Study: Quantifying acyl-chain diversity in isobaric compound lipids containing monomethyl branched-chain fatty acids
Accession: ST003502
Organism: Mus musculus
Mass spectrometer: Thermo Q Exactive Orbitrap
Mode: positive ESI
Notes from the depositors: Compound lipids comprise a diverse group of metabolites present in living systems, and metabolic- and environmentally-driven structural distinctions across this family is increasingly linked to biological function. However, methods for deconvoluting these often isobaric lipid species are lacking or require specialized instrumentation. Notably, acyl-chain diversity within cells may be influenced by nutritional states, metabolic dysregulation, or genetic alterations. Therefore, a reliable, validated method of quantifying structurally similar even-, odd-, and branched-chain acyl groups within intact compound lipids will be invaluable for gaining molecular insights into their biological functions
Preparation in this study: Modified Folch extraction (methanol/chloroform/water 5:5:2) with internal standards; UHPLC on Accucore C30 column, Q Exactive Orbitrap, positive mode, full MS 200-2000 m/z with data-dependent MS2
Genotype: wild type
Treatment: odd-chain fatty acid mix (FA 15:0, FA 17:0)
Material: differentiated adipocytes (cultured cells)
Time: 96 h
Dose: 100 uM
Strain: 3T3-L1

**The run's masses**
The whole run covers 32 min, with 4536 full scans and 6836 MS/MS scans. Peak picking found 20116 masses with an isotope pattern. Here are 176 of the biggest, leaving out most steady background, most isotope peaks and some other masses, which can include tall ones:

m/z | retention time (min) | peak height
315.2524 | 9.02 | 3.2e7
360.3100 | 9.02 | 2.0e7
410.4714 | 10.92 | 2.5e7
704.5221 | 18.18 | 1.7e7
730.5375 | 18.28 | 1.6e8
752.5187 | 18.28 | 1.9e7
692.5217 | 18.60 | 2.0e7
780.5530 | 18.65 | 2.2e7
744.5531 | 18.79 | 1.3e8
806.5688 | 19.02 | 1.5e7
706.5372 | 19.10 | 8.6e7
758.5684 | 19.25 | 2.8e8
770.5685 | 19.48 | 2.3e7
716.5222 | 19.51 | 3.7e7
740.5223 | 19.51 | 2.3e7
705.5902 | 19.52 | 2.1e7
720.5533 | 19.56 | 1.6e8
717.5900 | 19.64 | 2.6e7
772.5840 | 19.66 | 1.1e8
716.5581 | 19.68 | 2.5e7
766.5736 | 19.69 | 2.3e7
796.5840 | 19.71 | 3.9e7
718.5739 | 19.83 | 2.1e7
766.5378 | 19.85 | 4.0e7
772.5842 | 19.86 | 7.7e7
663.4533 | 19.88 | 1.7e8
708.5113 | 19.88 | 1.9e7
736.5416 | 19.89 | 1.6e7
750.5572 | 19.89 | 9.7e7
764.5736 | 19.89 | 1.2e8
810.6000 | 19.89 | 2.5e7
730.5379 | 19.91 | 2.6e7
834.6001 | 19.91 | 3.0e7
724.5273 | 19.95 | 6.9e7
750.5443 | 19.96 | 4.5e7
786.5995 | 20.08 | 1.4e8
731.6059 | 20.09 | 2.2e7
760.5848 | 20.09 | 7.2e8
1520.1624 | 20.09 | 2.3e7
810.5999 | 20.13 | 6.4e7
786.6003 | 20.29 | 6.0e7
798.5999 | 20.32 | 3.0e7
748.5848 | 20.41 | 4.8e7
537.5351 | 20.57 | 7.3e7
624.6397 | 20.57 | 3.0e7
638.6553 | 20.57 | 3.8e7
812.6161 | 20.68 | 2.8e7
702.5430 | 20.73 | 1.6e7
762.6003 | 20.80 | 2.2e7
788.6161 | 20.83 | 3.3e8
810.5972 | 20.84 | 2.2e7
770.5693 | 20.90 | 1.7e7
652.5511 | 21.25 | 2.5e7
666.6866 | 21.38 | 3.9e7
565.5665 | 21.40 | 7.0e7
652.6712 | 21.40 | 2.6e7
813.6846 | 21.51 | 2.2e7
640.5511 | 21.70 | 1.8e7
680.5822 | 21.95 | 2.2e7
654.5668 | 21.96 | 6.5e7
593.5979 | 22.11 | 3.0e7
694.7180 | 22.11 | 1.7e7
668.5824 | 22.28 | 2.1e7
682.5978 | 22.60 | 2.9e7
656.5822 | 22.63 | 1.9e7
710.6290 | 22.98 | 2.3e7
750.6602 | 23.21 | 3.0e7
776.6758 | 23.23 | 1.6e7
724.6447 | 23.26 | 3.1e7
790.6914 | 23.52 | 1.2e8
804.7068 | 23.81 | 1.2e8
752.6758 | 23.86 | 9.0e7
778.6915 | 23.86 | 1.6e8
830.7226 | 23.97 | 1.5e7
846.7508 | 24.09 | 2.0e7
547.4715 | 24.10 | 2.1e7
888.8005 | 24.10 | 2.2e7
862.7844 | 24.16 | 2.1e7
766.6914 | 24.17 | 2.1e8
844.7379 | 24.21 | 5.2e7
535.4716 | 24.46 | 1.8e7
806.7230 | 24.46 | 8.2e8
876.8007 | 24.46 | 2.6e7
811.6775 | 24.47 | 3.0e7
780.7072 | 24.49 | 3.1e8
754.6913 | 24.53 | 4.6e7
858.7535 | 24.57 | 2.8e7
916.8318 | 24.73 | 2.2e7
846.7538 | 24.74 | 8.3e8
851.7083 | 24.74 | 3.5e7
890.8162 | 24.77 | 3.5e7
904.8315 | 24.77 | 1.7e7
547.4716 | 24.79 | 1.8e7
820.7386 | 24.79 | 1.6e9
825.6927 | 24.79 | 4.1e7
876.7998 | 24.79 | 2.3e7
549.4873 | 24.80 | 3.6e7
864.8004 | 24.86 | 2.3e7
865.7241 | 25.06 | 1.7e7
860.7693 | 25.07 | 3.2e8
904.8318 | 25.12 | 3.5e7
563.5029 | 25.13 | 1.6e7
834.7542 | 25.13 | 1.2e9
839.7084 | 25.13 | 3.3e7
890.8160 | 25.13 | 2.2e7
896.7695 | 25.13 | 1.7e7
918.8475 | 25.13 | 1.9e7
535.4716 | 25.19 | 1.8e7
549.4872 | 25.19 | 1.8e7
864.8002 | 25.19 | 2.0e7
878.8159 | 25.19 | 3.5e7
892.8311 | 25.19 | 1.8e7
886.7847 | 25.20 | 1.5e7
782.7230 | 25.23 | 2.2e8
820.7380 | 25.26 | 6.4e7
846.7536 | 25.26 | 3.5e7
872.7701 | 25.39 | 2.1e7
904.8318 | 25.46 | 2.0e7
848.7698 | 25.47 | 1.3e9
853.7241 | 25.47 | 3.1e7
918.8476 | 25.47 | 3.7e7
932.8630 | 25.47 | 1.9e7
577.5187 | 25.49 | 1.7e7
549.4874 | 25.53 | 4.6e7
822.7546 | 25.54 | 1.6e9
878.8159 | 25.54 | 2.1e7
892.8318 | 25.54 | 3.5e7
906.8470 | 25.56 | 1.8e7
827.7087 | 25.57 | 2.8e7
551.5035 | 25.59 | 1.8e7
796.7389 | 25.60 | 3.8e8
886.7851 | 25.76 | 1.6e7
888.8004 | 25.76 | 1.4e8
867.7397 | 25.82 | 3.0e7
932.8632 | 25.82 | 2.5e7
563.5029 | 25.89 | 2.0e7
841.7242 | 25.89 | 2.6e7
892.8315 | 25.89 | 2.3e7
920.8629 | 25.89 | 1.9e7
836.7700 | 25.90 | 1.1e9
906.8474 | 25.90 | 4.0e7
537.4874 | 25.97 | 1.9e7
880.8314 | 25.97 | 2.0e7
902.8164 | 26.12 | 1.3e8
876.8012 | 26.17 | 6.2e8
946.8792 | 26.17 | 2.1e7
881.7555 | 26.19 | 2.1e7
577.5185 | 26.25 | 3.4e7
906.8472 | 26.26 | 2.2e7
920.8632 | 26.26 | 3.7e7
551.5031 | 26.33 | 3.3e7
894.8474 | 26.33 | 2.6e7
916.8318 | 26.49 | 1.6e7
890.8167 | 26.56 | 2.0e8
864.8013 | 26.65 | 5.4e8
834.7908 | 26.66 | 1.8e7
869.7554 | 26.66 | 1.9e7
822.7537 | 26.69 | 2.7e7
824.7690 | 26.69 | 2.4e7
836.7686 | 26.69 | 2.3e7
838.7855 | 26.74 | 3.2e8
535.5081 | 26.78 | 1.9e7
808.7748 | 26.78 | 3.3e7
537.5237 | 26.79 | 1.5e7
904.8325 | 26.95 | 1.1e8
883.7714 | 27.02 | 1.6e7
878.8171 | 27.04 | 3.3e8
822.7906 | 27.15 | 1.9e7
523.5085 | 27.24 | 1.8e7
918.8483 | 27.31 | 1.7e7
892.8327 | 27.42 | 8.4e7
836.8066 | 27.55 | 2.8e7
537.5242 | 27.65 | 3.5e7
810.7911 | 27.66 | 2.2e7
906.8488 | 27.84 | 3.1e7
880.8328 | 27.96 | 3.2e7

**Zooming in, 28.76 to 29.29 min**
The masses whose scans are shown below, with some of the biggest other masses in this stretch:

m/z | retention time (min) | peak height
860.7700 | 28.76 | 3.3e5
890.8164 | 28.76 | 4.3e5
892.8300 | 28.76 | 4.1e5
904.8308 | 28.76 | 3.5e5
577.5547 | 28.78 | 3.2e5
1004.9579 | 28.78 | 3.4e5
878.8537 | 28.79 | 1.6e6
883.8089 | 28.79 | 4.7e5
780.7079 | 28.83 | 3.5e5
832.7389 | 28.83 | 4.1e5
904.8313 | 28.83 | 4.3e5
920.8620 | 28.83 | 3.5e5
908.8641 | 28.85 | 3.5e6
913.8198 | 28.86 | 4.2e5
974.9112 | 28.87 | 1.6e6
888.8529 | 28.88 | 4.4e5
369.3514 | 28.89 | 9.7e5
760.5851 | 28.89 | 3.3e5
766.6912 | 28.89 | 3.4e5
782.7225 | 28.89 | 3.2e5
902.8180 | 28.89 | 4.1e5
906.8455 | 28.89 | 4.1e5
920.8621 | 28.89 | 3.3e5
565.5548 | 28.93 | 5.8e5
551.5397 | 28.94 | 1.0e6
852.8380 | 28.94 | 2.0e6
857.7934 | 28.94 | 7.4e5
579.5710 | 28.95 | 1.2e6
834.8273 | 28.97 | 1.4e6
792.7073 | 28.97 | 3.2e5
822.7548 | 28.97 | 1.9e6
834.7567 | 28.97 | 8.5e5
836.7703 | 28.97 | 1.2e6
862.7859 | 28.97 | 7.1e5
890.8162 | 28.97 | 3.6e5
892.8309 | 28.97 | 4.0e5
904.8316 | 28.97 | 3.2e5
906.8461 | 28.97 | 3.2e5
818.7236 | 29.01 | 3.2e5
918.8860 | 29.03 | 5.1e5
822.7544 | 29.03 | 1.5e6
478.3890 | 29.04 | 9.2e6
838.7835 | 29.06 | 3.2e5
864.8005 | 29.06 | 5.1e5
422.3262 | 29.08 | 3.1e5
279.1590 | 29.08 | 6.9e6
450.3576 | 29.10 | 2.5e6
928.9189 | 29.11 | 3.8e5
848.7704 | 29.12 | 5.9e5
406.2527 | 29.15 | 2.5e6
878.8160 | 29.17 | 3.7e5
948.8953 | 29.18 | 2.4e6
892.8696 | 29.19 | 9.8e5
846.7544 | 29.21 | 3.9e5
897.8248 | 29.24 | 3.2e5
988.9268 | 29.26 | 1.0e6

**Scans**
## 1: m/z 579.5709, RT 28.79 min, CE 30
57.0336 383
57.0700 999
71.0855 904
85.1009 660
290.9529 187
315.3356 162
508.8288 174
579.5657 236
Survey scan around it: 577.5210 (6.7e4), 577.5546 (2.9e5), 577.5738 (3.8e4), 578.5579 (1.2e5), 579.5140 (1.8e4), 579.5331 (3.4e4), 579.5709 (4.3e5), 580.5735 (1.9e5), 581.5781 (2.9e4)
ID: Level 4: C38H74O3 | [M+H]+.
Annotated peaks:
- 579.5657: C38H75O3+ precursor
- 85.1009: C6H13+
- 71.0855: C5H11+
- 57.0700: C4H9+
- 57.0336: C3H5O+

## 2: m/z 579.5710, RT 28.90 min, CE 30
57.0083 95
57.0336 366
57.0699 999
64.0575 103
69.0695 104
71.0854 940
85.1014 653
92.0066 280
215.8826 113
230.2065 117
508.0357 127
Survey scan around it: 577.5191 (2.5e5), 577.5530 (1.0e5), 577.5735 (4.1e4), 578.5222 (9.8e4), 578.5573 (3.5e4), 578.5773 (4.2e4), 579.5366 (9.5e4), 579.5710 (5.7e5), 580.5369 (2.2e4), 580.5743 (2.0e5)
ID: Precursor ion composition C38H75O3+; no structure assigned.
Annotated peaks:
- 85.1014: C6H13+
- 71.0854: C5H11+
- 69.0695: C5H9+
- 57.0699: C4H9+
- 57.0336: C3H5O+

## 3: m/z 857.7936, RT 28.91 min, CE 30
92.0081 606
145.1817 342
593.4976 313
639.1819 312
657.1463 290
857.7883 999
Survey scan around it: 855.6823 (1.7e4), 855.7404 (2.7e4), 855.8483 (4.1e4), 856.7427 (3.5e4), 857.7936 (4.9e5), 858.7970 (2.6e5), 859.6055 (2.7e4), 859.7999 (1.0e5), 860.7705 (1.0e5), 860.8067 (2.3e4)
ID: Tentative composition C54H106NaO5+. This ion alone may not settle the call.

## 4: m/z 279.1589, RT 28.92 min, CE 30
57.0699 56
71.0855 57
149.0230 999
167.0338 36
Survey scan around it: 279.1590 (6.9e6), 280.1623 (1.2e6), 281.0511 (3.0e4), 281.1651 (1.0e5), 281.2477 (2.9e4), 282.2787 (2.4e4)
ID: [M+H]+ of C16H22O4; best candidate, uncertain: MEHP, CCCCC(CC)COC(=O)c1ccccc1C(=O)O. (p = 0.66). Class: Benzene and substituted derivatives.
Structure candidates for C16H22O4 [M+H]+, most likely first:
- MEHP, CCCCC(CC)COC(=O)c1ccccc1C(=O)O, p=66%
- Octyl hydrogen phthalate, CCCCCCCCOC(=O)c1ccccc1C(=O)O, p=4%
- something else, p=30%
Annotated peaks:
- 149.0230: C8H5O3+
- 71.0855: C5H11+
- 57.0699: C4H9+

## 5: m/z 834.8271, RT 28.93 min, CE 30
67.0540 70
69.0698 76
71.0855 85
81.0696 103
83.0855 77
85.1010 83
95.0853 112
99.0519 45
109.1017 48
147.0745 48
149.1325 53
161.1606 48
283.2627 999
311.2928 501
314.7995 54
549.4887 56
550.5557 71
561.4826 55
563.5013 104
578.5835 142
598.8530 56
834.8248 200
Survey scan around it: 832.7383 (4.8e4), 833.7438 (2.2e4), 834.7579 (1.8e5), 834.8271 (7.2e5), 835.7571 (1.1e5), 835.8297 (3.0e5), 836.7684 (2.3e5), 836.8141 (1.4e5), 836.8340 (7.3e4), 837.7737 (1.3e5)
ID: Tentative composition C54H108NO4+. This scan alone may not settle the call. (p = 0.81).
Annotated peaks:
- 834.8248: C54H108NO4+ precursor
- 550.5557: C36H72NO2+
- 311.2928: C20H39O2+
- 283.2627: C18H35O2+
- 149.1325: C11H17+
- 109.1017: C8H13+
- 95.0853: C7H11+
- 85.1010: C6H13+
- 83.0855: C6H11+
- 81.0696: C6H9+
- 71.0855: C5H11+
- 69.0698: C5H9+
- 67.0540: C5H7+

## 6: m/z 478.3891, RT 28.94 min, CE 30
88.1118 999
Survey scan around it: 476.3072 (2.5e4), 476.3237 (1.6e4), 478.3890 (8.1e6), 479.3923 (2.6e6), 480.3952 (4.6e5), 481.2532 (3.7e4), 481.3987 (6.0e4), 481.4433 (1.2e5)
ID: Tentative composition C29H52NO4+. This scan alone may not settle the call. (p = 0.79).
Annotated peaks:
- 88.1118: C5H14N+

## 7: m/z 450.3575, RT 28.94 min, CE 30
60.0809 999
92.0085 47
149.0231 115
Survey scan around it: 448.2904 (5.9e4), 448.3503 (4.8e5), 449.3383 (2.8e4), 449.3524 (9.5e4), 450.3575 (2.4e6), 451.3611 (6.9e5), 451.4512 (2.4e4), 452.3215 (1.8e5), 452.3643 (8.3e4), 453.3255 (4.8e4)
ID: Ion formula C27H48NO4+; adduct and structure open. (p = 0.97).
Annotated peaks:
- 149.0231: C8H5O3+
- 60.0809: C3H10N+

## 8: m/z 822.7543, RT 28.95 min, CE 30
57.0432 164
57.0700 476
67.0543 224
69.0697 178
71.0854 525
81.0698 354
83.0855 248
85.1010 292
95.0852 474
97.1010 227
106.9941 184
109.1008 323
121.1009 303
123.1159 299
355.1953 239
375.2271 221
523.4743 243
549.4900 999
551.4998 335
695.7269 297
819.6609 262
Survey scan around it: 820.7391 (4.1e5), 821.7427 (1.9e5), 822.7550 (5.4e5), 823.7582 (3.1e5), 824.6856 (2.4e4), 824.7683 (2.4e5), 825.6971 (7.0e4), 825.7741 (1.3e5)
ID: Lipid: TG 48:1 (C51H96O6, [M+NH4]+).
Annotated peaks:
- 695.7269: C46H95O3+
- 123.1159: C9H15+
- 121.1009: C9H13+
- 109.1008: C8H13+
- 97.1010: C7H13+
- 95.0852: C7H11+
- 85.1010: C6H13+
- 83.0855: C6H11+
- 81.0698: C6H9+
- 71.0854: C5H11+
- 69.0697: C5H9+
- 67.0543: C5H7+
- 57.0700: C4H9+

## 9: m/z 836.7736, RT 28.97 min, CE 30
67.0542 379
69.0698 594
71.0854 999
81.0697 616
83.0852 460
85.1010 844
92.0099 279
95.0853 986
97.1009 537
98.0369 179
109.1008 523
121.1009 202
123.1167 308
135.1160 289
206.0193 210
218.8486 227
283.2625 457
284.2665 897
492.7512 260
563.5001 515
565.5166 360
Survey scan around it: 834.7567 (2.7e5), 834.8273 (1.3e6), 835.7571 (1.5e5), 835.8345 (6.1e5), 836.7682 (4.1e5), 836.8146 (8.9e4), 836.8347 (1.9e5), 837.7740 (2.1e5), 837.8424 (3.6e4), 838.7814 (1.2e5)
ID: Likely formula C52H98O6 ([M+NH4]+, ion C52H102NO6+). (p = 0.96). Class: Glycerolipids.
Annotated peaks:
- 565.5166: C36H69O4+
- 563.5001: C36H67O4+
- 283.2625: C18H35O2+
- 135.1160: C10H15+
- 123.1167: C9H15+
- 121.1009: C9H13+
- 109.1008: C8H13+
- 97.1009: C7H13+
- 95.0853: C7H11+
- 85.1010: C6H13+
- 83.0852: C6H11+
- 81.0697: C6H9+
- 71.0854: C5H11+
- 69.0698: C5H9+
- 67.0542: C5H7+

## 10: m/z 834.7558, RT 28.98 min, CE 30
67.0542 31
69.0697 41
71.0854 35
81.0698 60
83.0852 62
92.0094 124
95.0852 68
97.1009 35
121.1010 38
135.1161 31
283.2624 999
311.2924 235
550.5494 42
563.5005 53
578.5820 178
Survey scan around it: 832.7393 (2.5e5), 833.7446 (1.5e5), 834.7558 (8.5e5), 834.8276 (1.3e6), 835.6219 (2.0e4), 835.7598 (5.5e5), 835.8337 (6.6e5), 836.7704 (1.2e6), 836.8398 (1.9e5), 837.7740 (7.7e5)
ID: Tentative composition C52H100NO6+. (p = 0.51) The spectrum may be mixed.
Annotated peaks:
- 563.5005: C36H67O4+
- 283.2624: C18H35O2+
- 95.0852: C7H11+
- 83.0852: C6H11+
- 81.0698: C6H9+
- 69.0697: C5H9+

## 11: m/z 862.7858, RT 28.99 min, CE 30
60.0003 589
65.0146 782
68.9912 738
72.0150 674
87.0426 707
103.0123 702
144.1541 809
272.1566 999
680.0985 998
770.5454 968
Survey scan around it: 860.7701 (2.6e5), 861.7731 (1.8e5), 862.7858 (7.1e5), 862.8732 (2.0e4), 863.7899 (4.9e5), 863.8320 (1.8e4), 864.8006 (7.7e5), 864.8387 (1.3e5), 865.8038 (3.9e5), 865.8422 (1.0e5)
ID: Tentative composition C54H104NO6+. Much of the strong signal is not assigned to this ion.

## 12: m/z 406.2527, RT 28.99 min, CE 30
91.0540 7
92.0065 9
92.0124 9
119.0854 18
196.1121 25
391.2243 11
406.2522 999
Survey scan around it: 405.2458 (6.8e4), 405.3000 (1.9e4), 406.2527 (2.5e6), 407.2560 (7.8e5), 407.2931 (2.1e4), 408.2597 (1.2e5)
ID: [M+H]+ of C30H31N; best candidate, uncertain: diAMS, CC(C)(c1ccccc1)c1ccc(Nc2ccc(C(C)(C)c3ccccc3)cc2)cc1. (p = 0.68). Class: Benzene and substituted derivatives.
Structure candidates for C30H31N [M+H]+, most likely first:
- diAMS, CC(C)(c1ccccc1)c1ccc(Nc2ccc(C(C)(C)c3ccccc3)cc2)cc1, p=68%
- something else, p=32%
Annotated peaks:
- 406.2522: C30H32N+ precursor
- 196.1121: C14H14N+
- 119.0854: C9H11+
- 91.0540: C7H7+

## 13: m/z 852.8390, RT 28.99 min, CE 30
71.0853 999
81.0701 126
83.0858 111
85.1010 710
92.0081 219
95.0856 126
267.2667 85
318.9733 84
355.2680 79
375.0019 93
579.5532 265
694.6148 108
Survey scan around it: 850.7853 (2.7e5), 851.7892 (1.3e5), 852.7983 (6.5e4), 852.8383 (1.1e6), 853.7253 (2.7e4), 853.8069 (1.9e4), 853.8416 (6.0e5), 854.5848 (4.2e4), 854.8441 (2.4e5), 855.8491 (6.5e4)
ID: Likely formula C54H106O5 ([M+NH4]+, ion C54H110NO5+). This scan alone may not settle the call. (p = 0.72).
Annotated peaks:
- 267.2667: C18H35O+
- 95.0856: C7H11+
- 85.1010: C6H13+
- 83.0858: C6H11+
- 81.0701: C6H9+
- 71.0853: C5H11+

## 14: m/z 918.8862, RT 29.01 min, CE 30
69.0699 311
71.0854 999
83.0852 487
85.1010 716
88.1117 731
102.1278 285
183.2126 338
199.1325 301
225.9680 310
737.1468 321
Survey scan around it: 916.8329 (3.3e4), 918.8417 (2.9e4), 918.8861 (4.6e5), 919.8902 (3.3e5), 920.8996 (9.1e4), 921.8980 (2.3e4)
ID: Tentative composition C59H116NO5+. This scan alone may not settle the call. (p = 0.79).
Annotated peaks:
- 199.1325: C11H19O3+
- 85.1010: C6H13+
- 83.0852: C6H11+
- 71.0854: C5H11+
- 69.0699: C5H9+

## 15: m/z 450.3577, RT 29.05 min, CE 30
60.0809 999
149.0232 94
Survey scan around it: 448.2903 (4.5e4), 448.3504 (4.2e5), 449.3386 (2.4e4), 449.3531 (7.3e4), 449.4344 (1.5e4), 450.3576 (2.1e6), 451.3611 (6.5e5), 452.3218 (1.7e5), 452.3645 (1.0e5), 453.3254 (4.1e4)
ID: Tentative composition C27H48NO4+. (p = 0.56).
Annotated peaks:
- 149.0232: C8H5O3+
- 60.0809: C3H10N+

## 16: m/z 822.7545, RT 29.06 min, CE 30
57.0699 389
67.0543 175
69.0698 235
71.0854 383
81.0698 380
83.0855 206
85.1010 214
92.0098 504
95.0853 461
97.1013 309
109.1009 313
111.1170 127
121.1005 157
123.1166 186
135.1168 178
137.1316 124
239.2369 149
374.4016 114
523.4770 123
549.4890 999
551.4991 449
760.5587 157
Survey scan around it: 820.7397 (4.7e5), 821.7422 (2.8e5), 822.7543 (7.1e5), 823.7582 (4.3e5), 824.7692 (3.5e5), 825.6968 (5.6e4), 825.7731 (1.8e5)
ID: triacylglycerol; TG 48:1; C51H96O6; [M+NH4]+.
Annotated peaks:
- 239.2369: C16H31O+
- 137.1316: C10H17+
- 135.1168: C10H15+
- 123.1166: C9H15+
- 121.1005: C9H13+
- 111.1170: C8H15+
- 109.1009: C8H13+
- 97.1013: C7H13+
- 95.0853: C7H11+
- 85.1010: C6H13+
- 83.0855: C6H11+
- 81.0698: C6H9+
- 71.0854: C5H11+
- 69.0698: C5H9+
- 67.0543: C5H7+
- 57.0699: C4H9+

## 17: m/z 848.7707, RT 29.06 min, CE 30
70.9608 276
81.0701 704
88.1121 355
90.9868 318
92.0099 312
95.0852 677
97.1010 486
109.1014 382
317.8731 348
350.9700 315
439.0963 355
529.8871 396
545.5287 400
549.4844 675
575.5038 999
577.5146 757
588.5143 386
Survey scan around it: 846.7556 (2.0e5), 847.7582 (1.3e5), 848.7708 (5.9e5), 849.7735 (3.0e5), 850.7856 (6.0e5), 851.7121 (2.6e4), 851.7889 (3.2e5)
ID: Ion formula C53H102NO6+; adduct and structure open. (p = 1.00). Class: Glycerolipids.
Annotated peaks:
- 575.5038: C37H67O4+
- 545.5287: C37H69O2+
- 109.1014: C8H13+
- 97.1010: C7H13+
- 95.0852: C7H11+
- 81.0701: C6H9+

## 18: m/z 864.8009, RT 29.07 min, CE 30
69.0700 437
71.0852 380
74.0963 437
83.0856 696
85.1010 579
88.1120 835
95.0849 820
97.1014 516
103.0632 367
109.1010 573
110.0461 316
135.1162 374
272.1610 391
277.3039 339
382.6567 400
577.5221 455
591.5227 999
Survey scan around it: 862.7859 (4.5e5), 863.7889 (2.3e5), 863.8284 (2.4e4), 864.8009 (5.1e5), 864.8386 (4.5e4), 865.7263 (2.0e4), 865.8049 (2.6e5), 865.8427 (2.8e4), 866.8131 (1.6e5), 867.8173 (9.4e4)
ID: Ion formula C54H106NO6+; adduct and structure open. (p = 1.00). Class: Glycerolipids.
Annotated peaks:
- 591.5227: C37H69NO4+•
- 135.1162: C10H15+
- 109.1010: C8H13+
- 97.1014: C7H13+
- 95.0849: C7H11+
- 85.1010: C6H13+
- 83.0856: C6H11+
- 71.0852: C5H11+
- 69.0700: C5H9+

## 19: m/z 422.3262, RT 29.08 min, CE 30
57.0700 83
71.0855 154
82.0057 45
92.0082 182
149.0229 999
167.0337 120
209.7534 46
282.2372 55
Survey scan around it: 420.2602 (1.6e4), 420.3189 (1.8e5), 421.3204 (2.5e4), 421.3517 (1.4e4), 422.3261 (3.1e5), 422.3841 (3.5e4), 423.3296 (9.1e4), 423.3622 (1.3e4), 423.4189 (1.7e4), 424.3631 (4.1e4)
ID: Likely formula C25H40O4 ([M+NH4]+, ion C25H44NO4+). (p = 0.92). Class: Benzene and substituted derivatives.
Annotated peaks:
- 167.0337: C8H7O4+
- 149.0229: C8H5O3+
- 71.0855: C5H11+
- 57.0700: C4H9+

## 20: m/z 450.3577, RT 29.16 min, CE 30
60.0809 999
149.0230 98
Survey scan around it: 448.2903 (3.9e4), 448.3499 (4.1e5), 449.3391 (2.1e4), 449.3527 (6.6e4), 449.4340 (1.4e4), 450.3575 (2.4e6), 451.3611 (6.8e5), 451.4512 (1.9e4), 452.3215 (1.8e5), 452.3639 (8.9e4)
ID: Ion formula C27H48NO4+; adduct and structure open. (p = 0.97).
Annotated peaks:
- 149.0230: C8H5O3+
- 60.0809: C3H10N+

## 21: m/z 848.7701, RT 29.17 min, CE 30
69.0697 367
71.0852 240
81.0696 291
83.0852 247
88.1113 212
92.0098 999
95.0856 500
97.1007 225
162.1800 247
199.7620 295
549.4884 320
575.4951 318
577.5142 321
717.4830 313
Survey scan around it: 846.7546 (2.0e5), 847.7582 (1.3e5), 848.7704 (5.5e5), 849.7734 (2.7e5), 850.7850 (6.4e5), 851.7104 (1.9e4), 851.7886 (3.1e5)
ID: Ion formula C53H102NO6+; adduct and structure open. (p = 1.00). Class: Glycerolipids.
Annotated peaks:
- 549.4884: C35H65O4+
- 97.1007: C7H13+
- 95.0856: C7H11+
- 83.0852: C6H11+
- 81.0696: C6H9+
- 71.0852: C5H11+
- 69.0697: C5H9+

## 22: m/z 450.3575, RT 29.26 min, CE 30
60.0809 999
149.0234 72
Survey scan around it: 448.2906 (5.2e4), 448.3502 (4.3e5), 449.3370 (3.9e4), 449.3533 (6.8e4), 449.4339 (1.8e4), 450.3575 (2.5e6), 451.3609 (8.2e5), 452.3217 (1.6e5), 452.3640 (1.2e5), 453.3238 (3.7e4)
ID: Tentative composition C27H48NO4+. (p = 0.56).
Annotated peaks:
- 149.0234: C8H5O3+
- 60.0809: C3H10N+

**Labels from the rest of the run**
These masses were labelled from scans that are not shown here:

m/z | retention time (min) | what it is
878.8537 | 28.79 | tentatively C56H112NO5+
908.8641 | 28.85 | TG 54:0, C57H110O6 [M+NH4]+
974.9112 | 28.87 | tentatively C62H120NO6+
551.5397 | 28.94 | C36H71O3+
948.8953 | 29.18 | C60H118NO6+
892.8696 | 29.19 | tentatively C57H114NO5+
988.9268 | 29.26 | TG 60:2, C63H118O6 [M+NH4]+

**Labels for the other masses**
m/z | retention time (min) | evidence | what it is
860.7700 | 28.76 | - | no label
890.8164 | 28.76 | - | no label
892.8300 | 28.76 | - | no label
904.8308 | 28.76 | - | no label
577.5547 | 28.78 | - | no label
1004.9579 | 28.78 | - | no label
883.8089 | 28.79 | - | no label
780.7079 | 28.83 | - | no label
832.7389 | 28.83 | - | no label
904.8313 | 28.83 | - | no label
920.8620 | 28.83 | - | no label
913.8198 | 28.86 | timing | probably [M+Na]+ of the molecule that gives 908.8641 (TG 54:0)
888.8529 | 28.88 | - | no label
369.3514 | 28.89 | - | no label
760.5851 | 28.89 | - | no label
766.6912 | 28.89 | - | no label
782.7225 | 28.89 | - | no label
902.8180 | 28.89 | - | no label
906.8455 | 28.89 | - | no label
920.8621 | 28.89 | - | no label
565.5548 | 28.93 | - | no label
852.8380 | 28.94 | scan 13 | probably C54H106O5 [M+NH4]+
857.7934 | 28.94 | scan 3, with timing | probably [M+Na]+ of the molecule that gives 852.8380 (C54H106O5)
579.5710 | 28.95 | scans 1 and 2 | probably C38H74O3 [M+H]+
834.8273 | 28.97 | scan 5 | tentatively C54H108NO4+
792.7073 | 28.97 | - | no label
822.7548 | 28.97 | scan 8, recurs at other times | TG 48:1, C51H96O6 [M+NH4]+ (perhaps background, or a peak's tail)
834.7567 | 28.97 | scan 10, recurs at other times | tentatively C52H100NO6+ (the spectrum may be mixed) (perhaps background, or a peak's tail)
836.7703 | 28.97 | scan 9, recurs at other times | probably C52H98O6 [M+NH4]+ (perhaps background, or a peak's tail)
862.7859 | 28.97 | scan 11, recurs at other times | tentatively C54H104NO6+ (the spectrum may be mixed) (perhaps background, or a peak's tail)
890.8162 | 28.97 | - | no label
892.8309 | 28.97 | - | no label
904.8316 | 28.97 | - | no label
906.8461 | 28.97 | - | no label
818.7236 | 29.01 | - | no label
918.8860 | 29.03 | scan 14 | tentatively C59H116NO5+
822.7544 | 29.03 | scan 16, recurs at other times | TG 48:1, C51H96O6 [M+NH4]+ (perhaps background, or a peak's tail)
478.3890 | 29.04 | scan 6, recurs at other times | tentatively C29H52NO4+ (perhaps background, or a peak's tail)
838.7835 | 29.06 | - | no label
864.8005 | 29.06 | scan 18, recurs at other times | C54H106NO6+ (perhaps background, or a peak's tail)
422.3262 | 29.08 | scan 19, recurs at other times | probably C25H40O4 [M+NH4]+ (perhaps background, or a peak's tail)
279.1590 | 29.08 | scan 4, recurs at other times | tentatively MEHP, C16H22O4 [M+H]+, usually a lab contaminant (perhaps background, or a peak's tail)
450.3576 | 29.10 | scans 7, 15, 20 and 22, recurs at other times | C27H48NO4+ (perhaps background, or a peak's tail)
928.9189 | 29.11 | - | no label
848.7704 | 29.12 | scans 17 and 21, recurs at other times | C53H102NO6+ (perhaps background, or a peak's tail)
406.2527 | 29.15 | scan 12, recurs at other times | tentatively diAMS, C30H31N [M+H]+, usually a lab contaminant (perhaps background, or a peak's tail)
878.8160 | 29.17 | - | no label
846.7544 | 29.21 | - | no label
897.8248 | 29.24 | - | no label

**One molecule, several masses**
- At 28.85 min, 2 masses probably come from one molecule, TG 54:0 (C57H110O6): 908.8641 [M+NH4]+ and 913.8198 [M+Na]+.
- At 28.94 min, 2 masses probably come from one molecule, C54H106O5: 852.8380 [M+NH4]+ and 857.7934 [M+Na]+.